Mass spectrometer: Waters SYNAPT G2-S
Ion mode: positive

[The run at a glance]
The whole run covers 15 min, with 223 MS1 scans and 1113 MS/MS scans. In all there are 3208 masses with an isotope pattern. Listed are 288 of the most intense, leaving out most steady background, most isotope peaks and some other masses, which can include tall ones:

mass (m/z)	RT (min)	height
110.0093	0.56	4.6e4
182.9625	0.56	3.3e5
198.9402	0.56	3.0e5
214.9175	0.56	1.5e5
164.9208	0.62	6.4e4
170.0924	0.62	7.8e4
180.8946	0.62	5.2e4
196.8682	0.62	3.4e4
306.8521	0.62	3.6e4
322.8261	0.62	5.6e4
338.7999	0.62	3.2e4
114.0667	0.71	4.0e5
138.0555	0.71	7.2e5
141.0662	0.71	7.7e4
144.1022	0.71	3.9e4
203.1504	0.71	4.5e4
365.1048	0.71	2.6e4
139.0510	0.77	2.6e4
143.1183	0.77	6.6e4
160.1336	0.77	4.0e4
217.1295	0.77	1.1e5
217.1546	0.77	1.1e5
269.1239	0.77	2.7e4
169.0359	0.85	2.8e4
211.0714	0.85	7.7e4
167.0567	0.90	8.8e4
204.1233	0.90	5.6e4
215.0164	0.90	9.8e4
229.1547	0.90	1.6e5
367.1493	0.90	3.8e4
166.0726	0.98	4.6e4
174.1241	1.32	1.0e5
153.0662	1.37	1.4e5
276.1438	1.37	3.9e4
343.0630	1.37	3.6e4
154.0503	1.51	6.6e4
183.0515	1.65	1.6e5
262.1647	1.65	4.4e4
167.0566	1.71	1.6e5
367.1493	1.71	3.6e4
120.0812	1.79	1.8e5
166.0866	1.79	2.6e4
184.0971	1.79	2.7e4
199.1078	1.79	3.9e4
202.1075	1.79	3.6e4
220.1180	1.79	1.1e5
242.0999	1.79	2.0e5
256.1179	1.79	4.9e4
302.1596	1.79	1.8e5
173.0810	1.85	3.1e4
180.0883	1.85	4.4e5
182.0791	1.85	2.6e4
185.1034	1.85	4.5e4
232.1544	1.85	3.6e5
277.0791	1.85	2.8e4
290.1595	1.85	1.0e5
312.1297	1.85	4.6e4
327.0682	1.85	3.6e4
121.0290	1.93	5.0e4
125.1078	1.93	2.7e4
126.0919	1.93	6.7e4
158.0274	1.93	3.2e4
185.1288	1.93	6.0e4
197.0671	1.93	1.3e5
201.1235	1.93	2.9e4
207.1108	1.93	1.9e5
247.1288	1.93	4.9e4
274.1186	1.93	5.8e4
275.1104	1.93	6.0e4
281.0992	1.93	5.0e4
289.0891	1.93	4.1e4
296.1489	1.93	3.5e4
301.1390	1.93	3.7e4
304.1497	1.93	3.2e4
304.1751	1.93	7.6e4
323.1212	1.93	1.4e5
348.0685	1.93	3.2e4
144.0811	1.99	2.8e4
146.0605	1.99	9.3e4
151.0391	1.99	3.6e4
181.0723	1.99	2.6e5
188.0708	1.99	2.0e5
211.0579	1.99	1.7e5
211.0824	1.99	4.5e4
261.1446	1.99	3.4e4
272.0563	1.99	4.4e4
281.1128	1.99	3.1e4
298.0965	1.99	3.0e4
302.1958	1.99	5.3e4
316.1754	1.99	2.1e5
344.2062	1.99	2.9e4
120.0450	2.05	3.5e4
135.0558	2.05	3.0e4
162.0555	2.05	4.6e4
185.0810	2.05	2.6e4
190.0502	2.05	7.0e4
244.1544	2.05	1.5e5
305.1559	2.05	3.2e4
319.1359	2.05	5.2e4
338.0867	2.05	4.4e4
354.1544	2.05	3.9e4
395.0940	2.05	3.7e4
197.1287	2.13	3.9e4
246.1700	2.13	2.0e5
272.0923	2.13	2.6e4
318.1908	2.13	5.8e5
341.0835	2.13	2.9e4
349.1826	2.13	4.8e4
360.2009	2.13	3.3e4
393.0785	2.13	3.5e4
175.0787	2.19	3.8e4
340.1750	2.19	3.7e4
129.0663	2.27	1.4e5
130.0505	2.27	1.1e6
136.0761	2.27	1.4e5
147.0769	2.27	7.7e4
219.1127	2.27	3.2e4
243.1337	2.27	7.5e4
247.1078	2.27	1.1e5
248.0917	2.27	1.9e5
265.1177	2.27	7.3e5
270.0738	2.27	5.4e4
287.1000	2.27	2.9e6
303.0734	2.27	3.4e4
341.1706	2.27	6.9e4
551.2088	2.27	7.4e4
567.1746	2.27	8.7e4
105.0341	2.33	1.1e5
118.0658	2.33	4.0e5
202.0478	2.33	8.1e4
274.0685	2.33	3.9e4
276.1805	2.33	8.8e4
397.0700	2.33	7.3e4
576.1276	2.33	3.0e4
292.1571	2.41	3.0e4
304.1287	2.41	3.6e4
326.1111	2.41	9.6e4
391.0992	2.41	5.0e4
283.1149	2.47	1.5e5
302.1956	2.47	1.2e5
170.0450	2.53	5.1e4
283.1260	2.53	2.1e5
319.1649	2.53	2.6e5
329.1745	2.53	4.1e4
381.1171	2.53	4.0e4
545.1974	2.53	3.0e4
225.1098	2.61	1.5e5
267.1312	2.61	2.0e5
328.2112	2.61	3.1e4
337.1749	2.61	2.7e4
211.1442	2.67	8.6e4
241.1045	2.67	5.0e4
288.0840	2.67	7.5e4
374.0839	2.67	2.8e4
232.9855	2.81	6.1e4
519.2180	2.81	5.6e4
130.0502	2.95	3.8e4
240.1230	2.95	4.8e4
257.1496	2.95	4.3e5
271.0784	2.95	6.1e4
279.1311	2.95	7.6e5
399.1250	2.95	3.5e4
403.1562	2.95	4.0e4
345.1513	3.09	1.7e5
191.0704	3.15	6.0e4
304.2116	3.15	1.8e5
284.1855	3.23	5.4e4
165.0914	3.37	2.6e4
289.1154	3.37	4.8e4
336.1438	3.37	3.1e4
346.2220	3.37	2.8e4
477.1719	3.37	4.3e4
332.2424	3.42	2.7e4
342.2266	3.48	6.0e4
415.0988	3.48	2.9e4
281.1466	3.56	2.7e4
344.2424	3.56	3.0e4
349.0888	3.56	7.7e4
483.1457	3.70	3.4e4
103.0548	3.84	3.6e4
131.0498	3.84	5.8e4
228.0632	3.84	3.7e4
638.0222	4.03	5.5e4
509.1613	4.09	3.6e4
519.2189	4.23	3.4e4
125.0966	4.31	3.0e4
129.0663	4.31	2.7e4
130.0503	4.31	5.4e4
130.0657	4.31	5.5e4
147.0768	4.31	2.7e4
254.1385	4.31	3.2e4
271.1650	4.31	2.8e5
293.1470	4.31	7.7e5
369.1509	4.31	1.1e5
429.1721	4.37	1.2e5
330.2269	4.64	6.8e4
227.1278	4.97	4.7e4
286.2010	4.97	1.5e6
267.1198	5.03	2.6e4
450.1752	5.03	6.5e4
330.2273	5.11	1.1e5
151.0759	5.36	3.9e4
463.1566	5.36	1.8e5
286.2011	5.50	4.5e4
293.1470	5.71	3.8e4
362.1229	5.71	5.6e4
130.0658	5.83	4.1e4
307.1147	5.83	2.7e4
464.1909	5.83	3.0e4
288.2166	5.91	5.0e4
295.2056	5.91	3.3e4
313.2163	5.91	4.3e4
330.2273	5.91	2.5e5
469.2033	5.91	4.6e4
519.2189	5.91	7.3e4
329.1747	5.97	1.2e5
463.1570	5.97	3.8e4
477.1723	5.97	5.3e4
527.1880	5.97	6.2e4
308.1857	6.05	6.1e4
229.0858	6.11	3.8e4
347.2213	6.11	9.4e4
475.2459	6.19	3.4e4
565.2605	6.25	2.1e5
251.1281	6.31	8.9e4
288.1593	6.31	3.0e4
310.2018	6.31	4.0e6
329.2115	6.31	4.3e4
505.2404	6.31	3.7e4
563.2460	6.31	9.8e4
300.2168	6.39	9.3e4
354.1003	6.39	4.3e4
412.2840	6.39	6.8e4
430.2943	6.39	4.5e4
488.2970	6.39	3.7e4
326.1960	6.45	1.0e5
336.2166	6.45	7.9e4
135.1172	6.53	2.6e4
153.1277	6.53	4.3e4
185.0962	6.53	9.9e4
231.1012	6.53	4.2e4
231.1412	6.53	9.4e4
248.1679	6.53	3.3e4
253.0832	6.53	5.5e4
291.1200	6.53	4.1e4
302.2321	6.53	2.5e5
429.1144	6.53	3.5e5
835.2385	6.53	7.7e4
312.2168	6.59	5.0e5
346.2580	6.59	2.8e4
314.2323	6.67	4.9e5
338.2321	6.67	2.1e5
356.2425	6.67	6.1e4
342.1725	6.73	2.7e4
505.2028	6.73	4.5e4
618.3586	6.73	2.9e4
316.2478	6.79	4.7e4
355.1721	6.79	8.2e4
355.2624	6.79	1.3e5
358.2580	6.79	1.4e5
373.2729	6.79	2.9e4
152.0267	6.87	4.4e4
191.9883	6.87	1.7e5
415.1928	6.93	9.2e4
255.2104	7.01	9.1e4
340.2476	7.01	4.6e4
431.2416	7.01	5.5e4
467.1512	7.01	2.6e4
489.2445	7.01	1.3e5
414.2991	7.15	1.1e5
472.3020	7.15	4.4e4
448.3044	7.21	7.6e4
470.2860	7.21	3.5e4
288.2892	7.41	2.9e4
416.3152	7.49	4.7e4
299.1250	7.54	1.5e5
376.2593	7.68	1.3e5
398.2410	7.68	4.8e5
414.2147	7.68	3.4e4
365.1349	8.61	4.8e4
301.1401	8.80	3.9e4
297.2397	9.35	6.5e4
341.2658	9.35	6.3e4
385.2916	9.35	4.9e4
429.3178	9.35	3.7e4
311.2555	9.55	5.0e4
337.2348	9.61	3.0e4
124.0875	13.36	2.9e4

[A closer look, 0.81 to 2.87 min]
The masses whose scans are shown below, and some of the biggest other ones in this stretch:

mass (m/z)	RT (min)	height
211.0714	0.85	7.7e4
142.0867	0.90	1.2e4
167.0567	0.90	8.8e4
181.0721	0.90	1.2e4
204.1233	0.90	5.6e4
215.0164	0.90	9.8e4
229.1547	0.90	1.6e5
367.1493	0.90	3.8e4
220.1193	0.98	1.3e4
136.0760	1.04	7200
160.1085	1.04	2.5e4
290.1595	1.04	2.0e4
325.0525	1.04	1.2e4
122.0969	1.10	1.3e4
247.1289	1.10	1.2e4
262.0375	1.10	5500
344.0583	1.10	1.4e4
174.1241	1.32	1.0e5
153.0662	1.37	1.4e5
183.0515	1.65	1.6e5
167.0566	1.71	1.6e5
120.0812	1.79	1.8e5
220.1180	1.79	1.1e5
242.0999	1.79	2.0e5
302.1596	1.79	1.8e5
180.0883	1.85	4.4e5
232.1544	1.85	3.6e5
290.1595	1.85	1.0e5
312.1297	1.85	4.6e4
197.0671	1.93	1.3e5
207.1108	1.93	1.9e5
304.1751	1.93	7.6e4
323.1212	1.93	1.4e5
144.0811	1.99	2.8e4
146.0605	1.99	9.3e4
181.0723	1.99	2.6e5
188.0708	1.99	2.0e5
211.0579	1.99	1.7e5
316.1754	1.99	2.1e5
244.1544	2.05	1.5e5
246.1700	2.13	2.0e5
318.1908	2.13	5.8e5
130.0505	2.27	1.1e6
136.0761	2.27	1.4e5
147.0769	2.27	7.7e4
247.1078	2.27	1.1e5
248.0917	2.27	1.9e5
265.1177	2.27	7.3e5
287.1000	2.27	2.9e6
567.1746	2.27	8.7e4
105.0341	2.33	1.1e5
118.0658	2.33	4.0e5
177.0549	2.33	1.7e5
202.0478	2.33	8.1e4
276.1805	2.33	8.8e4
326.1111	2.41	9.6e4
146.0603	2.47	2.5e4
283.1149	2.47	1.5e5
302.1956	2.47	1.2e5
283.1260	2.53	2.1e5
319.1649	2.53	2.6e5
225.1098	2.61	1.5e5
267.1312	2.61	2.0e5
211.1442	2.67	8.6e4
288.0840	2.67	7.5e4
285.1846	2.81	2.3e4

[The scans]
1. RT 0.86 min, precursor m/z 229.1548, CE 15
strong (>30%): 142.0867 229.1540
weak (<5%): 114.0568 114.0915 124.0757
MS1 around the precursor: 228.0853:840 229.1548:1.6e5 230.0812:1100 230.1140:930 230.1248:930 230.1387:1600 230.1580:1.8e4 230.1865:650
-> [M+H]+ of C11H20N2O3; best candidate, uncertain: Tmap, CC(C(=O)N1CCCC1C(=O)[O-])[N+](C)(C)C. A better scan would help confirm this.
Fragment ions:
229.1540 C11H21N2O3+ (precursor)
142.0867 C7H12NO2+ (C4H9NO lost)
124.0757 C7H10NO+ (C4H11NO2 lost)
114.0915 C6H12NO+ (C5H9NO2 lost)
Candidates for C11H20N2O3 [M+H]+, with the chance of each:
Tmap, CC(C(=O)N1CCCC1C(=O)[O-])[N+](C)(C)C (0.67)
none of these (0.33)

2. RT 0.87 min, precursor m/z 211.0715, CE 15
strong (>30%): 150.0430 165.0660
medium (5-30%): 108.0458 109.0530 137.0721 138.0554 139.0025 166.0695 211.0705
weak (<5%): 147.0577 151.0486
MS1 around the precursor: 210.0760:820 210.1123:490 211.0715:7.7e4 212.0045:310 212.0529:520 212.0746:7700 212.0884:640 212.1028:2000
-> [M+H]+ of C9H10N2O4; best candidate, uncertain: 2-[(1-methyl-6-oxopyridine-3-carbonyl)amino]acetic acid, Cn1cc(C(=O)NCC(=O)O)ccc1=O. Likely class: Carboxylic acids and derivatives.
Fragment ions:
211.0705 C9H11N2O4+ (precursor)
165.0660 C8H9N2O2+ (CH2O2 lost)
138.0554 C7H8NO2+ (C2H3NO2 lost)
137.0721 C7H9N2O+ (C2H2O3 lost)
108.0458 C6H6NO+ (C3H5NO3 lost)
Candidates for C9H10N2O4 [M+H]+, with the chance of each:
2-[(1-methyl-6-oxopyridine-3-carbonyl)amino]acetic acid, Cn1cc(C(=O)NCC(=O)O)ccc1=O (0.62)
none of these (0.38)

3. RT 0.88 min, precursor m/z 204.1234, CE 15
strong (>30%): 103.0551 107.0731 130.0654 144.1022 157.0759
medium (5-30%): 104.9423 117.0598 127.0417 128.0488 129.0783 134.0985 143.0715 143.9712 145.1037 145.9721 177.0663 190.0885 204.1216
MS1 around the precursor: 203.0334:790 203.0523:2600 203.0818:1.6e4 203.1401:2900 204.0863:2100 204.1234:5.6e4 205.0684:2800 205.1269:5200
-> Best ion formula, uncertain: C9H18NO4+. A better scan would help confirm this.

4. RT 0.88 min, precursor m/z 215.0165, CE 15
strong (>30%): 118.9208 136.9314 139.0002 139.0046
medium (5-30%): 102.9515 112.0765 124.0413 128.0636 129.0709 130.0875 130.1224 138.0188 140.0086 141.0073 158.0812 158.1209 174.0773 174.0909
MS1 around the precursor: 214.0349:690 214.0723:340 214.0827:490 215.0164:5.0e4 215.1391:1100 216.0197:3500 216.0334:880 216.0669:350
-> No formula scored well. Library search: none.

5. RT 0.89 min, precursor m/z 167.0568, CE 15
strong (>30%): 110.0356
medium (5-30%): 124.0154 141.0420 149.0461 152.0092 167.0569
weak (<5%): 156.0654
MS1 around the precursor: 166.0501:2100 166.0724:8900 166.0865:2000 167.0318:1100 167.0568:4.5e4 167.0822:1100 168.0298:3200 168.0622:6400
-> [M+H]+ of C6H6N4O2; best candidate, uncertain: 1-Methylxanthine, Cn1c(=O)[nH]c2nc[nH]c2c1=O.
Fragment ions:
167.0569 C6H7N4O2+ (precursor)
149.0461 C6H5N4O+ (H2O lost)
141.0420 C4H5N4O2+ (C2H2 lost)
124.0154 C4H2N3O2+ (C2H5N lost)
110.0356 C4H4N3O+ (C2H3NO lost)
Candidates for C6H6N4O2 [M+H]+, with the chance of each:
1-Methylxanthine, Cn1c(=O)[nH]c2nc[nH]c2c1=O (0.64)
3-imino-5-methylpyrrolo[3,4-c]pyrazole-4,6-diol, Cn1c(O)c2c(c1O)C(=N)N=N2 (0.05)
none of these (0.31)

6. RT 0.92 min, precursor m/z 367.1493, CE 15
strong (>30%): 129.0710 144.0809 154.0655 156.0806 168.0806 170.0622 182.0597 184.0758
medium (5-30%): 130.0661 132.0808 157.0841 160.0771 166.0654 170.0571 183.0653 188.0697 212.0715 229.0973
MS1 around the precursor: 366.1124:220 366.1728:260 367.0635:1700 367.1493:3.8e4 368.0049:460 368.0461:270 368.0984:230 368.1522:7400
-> The ion at 184.0758 would be the monomer if this is a proton-bound dimer. Small ions: 144.0809 C10H10N+, 132.0808 C9H10N+, 130.0661 C9H8N+, 129.0710 C10H9+. Possible markers: 130.0661 (indole methylene). No formula scored well. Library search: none.

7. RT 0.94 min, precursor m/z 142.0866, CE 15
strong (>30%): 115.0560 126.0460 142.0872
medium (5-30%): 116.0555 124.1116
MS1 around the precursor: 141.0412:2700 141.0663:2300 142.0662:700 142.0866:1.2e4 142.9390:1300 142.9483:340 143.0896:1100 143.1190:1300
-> Comes out with scan 1, whose fragments include this mass, so it may be a piece broken off in the ion source. Without that clue: Best ion formula, uncertain: C7H12NO2+. A better scan would help confirm this. Some main peaks are unassigned, so the spectrum may be mixed.

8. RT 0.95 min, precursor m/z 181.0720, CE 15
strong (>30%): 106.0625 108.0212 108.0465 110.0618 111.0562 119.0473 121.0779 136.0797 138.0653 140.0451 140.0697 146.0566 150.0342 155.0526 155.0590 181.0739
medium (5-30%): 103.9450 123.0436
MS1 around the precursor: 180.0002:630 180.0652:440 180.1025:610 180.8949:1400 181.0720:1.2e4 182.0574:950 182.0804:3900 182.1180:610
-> Best ion formula, uncertain: C7H9N4O2+. Some main peaks are unassigned, so the spectrum may be mixed.

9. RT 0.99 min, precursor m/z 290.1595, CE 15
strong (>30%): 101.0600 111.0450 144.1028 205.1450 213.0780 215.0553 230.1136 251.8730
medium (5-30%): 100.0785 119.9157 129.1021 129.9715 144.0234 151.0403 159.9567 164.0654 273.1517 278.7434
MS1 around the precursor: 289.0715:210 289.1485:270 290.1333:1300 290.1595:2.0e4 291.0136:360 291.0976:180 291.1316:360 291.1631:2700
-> Losses from the precursor: C6H10O4 to 144.1028. Small ions: 111.0450 C6H7O2+. No formula scored well. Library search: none.

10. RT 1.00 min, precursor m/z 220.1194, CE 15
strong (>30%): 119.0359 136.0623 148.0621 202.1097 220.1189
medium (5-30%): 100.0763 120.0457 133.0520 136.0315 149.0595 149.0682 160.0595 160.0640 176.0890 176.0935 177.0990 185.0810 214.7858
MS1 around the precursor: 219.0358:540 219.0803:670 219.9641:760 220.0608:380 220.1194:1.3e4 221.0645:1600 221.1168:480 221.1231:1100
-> Zeatin, CC(=CCNc1nc[nH]c2ncnc1-2)CO or a close isomer (C10H13N5O, [M+H]+). Likely class: Imidazopyrimidines.
Fragment ions:
220.1189 C10H14N5O+ (precursor)
202.1097 C10H12N5+ (H2O lost)
185.0810 C10H9N4+ (H2O + NH3 lost)
176.0935 C8H10N5+ (C2H4O lost)
148.0621 C6H6N5+ (C4H8O lost)
136.0623 C5H6N5+ (C5H8O lost)
133.0520 C6H5N4+ (C4H9NO lost)
120.0457 C7H6NO+ (C3H8N4 lost)
119.0359 C5H3N4+ (C5H11NO lost)
100.0763 C5H10NO+ (C5H4N4 lost)
Candidates for C10H13N5O [M+H]+, with the chance of each:
Zeatin, CC(=CCNc1nc[nH]c2ncnc1-2)CO (0.45)
3-[(7H-purin-6-ylamino)methyl]cyclobutan-1-ol, OC1CC(CNc2ncnc3nc[nH]c23)C1 (0.25)
CC1(C)OC1CNc1ncnc2nc[nH]c12 (in silico) (0.04)
none of these (0.26)

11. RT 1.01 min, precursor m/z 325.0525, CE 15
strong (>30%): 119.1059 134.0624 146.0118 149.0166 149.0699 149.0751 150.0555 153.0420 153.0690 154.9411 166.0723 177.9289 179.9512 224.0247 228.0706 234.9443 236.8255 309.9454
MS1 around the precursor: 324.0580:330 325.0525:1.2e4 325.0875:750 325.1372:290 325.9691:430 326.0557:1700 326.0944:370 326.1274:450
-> Small ions: 119.1059 C6H15O2+. No formula scored well. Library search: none.

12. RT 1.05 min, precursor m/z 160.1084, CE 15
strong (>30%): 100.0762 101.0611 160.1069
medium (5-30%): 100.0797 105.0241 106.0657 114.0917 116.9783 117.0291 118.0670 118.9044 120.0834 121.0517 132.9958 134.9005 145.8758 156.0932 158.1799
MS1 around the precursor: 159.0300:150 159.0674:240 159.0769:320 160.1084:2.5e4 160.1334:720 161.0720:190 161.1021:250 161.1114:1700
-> Best ion formula, uncertain: C6H14N3O2+. A better scan would help confirm this.

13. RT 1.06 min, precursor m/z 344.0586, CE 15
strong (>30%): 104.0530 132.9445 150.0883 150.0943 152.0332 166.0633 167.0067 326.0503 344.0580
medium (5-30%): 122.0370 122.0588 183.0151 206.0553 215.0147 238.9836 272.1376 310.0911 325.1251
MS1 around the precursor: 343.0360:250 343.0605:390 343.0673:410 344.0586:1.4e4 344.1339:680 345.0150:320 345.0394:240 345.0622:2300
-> Losses from the precursor: H2O to 326.0503, C5H7NO3 to 215.0147. No formula scored well. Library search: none.

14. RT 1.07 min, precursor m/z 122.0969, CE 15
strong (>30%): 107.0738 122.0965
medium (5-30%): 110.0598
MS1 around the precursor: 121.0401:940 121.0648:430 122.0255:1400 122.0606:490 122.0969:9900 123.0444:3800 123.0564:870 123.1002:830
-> Best ion formula, uncertain: C8H12N+.
Candidates for C8H11N [M+H]+, with the chance of each:
N,N-Dimethylaniline, CN(C)c1ccccc1 (0.13)
2,4-Dimethylaniline, Cc1ccc(N)c(C)c1 (0.05)
2,4,6-Trimethylpyridine, Cc1cc(C)nc(C)c1 (0.04)
none of these (0.78)

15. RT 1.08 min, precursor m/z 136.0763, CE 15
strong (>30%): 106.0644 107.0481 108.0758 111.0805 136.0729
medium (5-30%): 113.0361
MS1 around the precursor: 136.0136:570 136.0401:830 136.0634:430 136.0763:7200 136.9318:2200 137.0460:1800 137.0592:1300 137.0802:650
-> Best ion formula, uncertain: C8H10NO+. A better scan would help confirm this.

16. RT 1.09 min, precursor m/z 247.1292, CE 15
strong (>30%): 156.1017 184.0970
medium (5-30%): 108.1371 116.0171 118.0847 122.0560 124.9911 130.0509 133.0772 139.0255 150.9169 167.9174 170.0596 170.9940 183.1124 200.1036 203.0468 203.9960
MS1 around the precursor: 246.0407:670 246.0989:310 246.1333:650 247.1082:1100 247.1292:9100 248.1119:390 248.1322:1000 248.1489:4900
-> Best ion formula, uncertain: C10H19N2O5+.
Fragment ions:
184.0970 C9H14NO3+ (CH5NO2 lost)
183.1124 C9H15N2O2+ (CH2O2 + H2O lost)
156.1017 C8H14NO2+ (C2H5NO3 lost)
133.0772 C8H9N2+
130.0509 C5H8NO3+ (C5H11NO2 lost)
Candidates for C10H18N2O5 [M+H]+, with the chance of each:
gamma-glutamylvaline, CC(C)C(NC(=O)CCC(N)C(=O)O)C(=O)O (0.38)
none of these (0.62)

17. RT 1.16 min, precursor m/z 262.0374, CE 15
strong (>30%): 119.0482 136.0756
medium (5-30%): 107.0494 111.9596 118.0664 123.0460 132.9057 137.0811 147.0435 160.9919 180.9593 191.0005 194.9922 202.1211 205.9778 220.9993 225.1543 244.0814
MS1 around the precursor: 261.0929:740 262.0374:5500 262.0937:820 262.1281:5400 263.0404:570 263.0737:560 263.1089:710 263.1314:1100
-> The ion is C9H12NO6S+.
Fragment ions:
191.0005 C6H7O5S+ (C3H5NO lost)
160.9919 C5H5O4S+ (C4H7NO2 lost)
136.0756 C8H10NO+ (CH2O5S lost)
119.0482 C8H7O+ (CH5NO5S lost)
118.0664 C8H8N+ (CH4O6S lost)
107.0494 C7H7O+ (C2H5NO5S lost)
Candidates for C9H11NO6S [M+H]+, with the chance of each:
tyrosine O-sulfate, NC(Cc1ccc(OS(=O)(=O)O)cc1)C(=O)O (0.43)
N-sulfotyrosine, O=C(O)C(Cc1ccc(O)cc1)NS(=O)(=O)O (0.09)
2-amino-3-(2-sulfooxyphenyl)propanoic acid, NC(Cc1ccccc1OS(=O)(=O)O)C(=O)O (0.06)
none of these (0.42)

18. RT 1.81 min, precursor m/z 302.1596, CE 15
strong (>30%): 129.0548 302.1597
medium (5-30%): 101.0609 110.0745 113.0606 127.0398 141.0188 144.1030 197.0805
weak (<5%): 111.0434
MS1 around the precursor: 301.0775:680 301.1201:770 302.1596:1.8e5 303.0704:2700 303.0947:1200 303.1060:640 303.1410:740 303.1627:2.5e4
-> The ion is C14H24NO6+.
Fragment ions:
302.1597 C14H24NO6+ (precursor)
197.0805 C10H13O4+ (C4H11NO2 lost)
144.1030 C7H14NO2+ (C7H10O4 lost)
141.0188 C6H5O4+ (C8H19NO2 lost)
129.0548 C6H9O3+ (C8H15NO3 lost)
127.0398 C6H7O3+ (C8H17NO3 lost)
113.0606 C6H9O2+ (C8H15NO4 lost)
111.0434 C6H7O2+ (C8H17NO4 lost)
101.0609 C5H9O2+

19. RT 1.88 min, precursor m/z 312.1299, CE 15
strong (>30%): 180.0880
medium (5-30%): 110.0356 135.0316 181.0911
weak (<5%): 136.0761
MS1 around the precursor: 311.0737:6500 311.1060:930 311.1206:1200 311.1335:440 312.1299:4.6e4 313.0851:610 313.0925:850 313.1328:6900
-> Formula C12H17N5O5, ion [M+H]+. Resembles N2,N2-Dimethylguanosine (CN(C)c1nc(=O)c2ncn(C3OC(CO)C(O)C3O)c2[nH]1) but not peak for peak; possibly an isomer.
Fragment ions:
180.0880 C7H10N5O+ (C5H8O4 lost)
110.0356 C4H4N3O+

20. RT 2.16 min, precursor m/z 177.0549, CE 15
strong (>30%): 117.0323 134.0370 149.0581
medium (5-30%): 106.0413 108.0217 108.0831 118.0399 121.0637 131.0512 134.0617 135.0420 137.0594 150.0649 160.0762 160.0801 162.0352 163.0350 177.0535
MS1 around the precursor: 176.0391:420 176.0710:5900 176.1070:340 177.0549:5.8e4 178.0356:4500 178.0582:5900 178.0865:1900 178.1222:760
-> The ion is C10H9O3+.
Fragment ions:
177.0535 C10H9O3+ (precursor)
121.0637 C8H9O+ (C2O2 lost)
117.0323 C8H5O+ (C2H4O2 lost)

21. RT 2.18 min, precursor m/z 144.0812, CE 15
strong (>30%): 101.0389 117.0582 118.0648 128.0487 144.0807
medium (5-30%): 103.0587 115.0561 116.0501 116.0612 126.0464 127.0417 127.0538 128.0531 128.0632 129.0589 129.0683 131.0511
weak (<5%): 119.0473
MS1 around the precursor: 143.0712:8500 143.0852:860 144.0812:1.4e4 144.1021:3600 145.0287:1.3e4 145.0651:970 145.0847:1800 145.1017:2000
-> The ion is C10H10N+.
Fragment ions:
144.0807 C10H10N+ (precursor)
128.0487 C9H6N+ (CH4 lost)
127.0538 C10H7+ (NH3 lost)
118.0648 C8H8N+ (C2H2 lost)
116.0501 C8H6N+ (C2H4 lost)
101.0389 C8H5+ (C2H5N lost)

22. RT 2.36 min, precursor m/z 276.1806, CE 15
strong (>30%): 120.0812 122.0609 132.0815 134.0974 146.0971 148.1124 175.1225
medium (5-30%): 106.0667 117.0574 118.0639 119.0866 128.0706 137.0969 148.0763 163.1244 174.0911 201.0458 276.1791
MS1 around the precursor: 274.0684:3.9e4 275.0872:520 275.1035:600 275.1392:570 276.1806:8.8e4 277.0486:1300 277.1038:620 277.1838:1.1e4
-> Best ion formula, uncertain: C13H26NO5+. A better scan would help confirm this.
Fragment ions:
276.1791 C13H26NO5+ (precursor)
174.0911 C11H12NO+
148.1124 C10H14N+
148.0763 C9H10NO+
146.0971 C10H12N+
137.0969 C9H13O+
134.0974 C9H12N+
132.0815 C9H10N+
128.0706 C6H10NO2+ (C7H16O3 lost)
122.0609 C7H8NO+
120.0812 C8H10N+
119.0866 C9H11+
118.0639 C8H8N+

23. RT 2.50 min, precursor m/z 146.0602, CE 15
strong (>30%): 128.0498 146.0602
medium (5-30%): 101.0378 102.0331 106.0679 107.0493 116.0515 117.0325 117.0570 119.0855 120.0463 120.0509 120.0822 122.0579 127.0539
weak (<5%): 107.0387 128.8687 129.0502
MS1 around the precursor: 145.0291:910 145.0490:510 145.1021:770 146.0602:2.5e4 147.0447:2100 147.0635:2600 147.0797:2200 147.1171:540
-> The ion is C9H8NO+.
Fragment ions:
146.0602 C9H8NO+ (precursor)
128.0498 C9H6N+ (H2O lost)
117.0325 C8H5O+ (CH3N lost)
107.0493 C7H7O+ (C2HN lost)
102.0331 C7H4N+ (C2H4O lost)
101.0378 C8H5+ (CH3NO lost)

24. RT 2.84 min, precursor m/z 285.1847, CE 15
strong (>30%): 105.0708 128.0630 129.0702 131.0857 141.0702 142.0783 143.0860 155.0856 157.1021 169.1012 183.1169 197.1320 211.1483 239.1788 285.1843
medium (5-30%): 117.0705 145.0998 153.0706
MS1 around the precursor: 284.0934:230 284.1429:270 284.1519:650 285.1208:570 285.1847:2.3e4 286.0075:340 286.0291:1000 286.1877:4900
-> The ion is C19H25O2+.
Fragment ions:
285.1843 C19H25O2+ (precursor)
239.1788 C18H23+ (CH2O2 lost)
211.1483 C16H19+ (C3H6O2 lost)
197.1320 C15H17+ (C4H8O2 lost)
183.1169 C14H15+ (C5H10O2 lost)
169.1012 C13H13+ (C6H12O2 lost)
157.1021 C12H13+ (C7H12O2 lost)
155.0856 C12H11+ (C7H14O2 lost)
153.0706 C12H9+ (C7H16O2 lost)
143.0860 C11H11+ (C8H14O2 lost)
141.0702 C11H9+ (C8H16O2 lost)
131.0857 C10H11+ (C9H14O2 lost)
129.0702 C10H9+ (C9H16O2 lost)
117.0705 C9H9+ (C10H16O2 lost)
105.0708 C8H9+ (C11H16O2 lost)

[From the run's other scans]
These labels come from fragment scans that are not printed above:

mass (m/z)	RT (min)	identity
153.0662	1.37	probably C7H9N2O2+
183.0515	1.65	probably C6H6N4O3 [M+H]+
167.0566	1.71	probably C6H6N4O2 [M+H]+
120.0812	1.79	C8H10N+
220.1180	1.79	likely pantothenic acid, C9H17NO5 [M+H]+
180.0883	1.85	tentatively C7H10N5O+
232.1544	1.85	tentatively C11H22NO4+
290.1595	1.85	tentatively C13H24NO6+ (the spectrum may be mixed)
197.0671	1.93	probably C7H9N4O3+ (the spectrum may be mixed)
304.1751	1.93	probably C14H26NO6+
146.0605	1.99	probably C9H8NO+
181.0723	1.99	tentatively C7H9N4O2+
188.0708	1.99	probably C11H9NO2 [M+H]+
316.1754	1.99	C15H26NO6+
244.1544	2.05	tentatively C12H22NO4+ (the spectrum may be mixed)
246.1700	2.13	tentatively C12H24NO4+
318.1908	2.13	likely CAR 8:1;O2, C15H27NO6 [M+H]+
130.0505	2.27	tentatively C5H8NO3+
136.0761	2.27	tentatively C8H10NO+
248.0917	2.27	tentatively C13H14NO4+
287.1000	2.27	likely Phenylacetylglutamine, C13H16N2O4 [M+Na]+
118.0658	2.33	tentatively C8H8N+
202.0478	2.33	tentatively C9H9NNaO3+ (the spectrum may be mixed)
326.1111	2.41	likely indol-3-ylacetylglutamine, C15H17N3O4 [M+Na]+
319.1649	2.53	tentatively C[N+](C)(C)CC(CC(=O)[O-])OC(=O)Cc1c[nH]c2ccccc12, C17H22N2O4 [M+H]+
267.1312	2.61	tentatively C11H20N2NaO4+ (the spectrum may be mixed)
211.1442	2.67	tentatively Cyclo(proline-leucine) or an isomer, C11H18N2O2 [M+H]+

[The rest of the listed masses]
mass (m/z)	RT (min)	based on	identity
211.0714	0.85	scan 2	tentatively 2-[(1-methyl-6-oxopyridine-3-carbonyl)amino]acetic acid, C9H10N2O4 [M+H]+
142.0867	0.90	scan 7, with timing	C7H12NO2+, probably an in-source fragment of the molecule that gives 229.1547 (tentatively Tmap)
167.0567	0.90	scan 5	tentatively 1-Methylxanthine, C6H6N4O2 [M+H]+
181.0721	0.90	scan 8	tentatively C7H9N4O2+ (the spectrum may be mixed)
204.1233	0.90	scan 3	tentatively C9H18NO4+
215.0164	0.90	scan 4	no label
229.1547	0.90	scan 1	tentatively Tmap, C11H20N2O3 [M+H]+
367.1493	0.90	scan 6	no label
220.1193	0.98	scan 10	Zeatin or an isomer, C10H13N5O [M+H]+
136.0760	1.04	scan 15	tentatively C8H10NO+
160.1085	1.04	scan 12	tentatively C6H14N3O2+
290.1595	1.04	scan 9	no label
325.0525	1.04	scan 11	no label
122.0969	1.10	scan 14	tentatively C8H12N+
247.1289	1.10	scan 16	tentatively C10H19N2O5+
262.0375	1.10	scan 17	C9H12NO6S+
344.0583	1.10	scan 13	no label
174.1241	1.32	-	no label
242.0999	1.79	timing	probably [M+Na]+ of the molecule that gives 220.1180 (likely pantothenic acid)
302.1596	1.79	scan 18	C14H24NO6+
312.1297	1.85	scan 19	tentatively N2,N2-Dimethylguanosine or an isomer, C12H17N5O5 [M+H]+
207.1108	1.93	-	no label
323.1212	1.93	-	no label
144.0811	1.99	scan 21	C10H10N+
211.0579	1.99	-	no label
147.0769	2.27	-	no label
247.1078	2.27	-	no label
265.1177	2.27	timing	probably [M+H]+ of the molecule that gives 287.1000 (likely Phenylacetylglutamine)
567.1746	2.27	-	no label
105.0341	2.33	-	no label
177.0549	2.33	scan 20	C10H9O3+
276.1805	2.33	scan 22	tentatively C13H26NO5+
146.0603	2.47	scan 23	C9H8NO+
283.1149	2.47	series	likely an ethoxylated polymer, one of a series with steps of C2H4O
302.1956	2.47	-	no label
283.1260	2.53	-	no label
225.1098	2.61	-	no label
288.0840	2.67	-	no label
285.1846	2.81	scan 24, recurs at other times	C19H25O2+ (perhaps background, or a peak's tail)

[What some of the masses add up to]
- At 0.90 min, 2 masses probably come from one molecule, tentatively Tmap (C11H20N2O3): 229.1547 [M+H]+ and 142.0867 fragment.
- At 1.79 min, 2 masses probably come from one molecule, likely pantothenic acid (C9H17NO5): 220.1180 [M+H]+ and 242.0999 [M+Na]+.
- At 2.27 min, 2 masses probably come from one molecule, likely Phenylacetylglutamine (C13H16N2O4): 287.1000 [M+Na]+ and 265.1177 [M+H]+.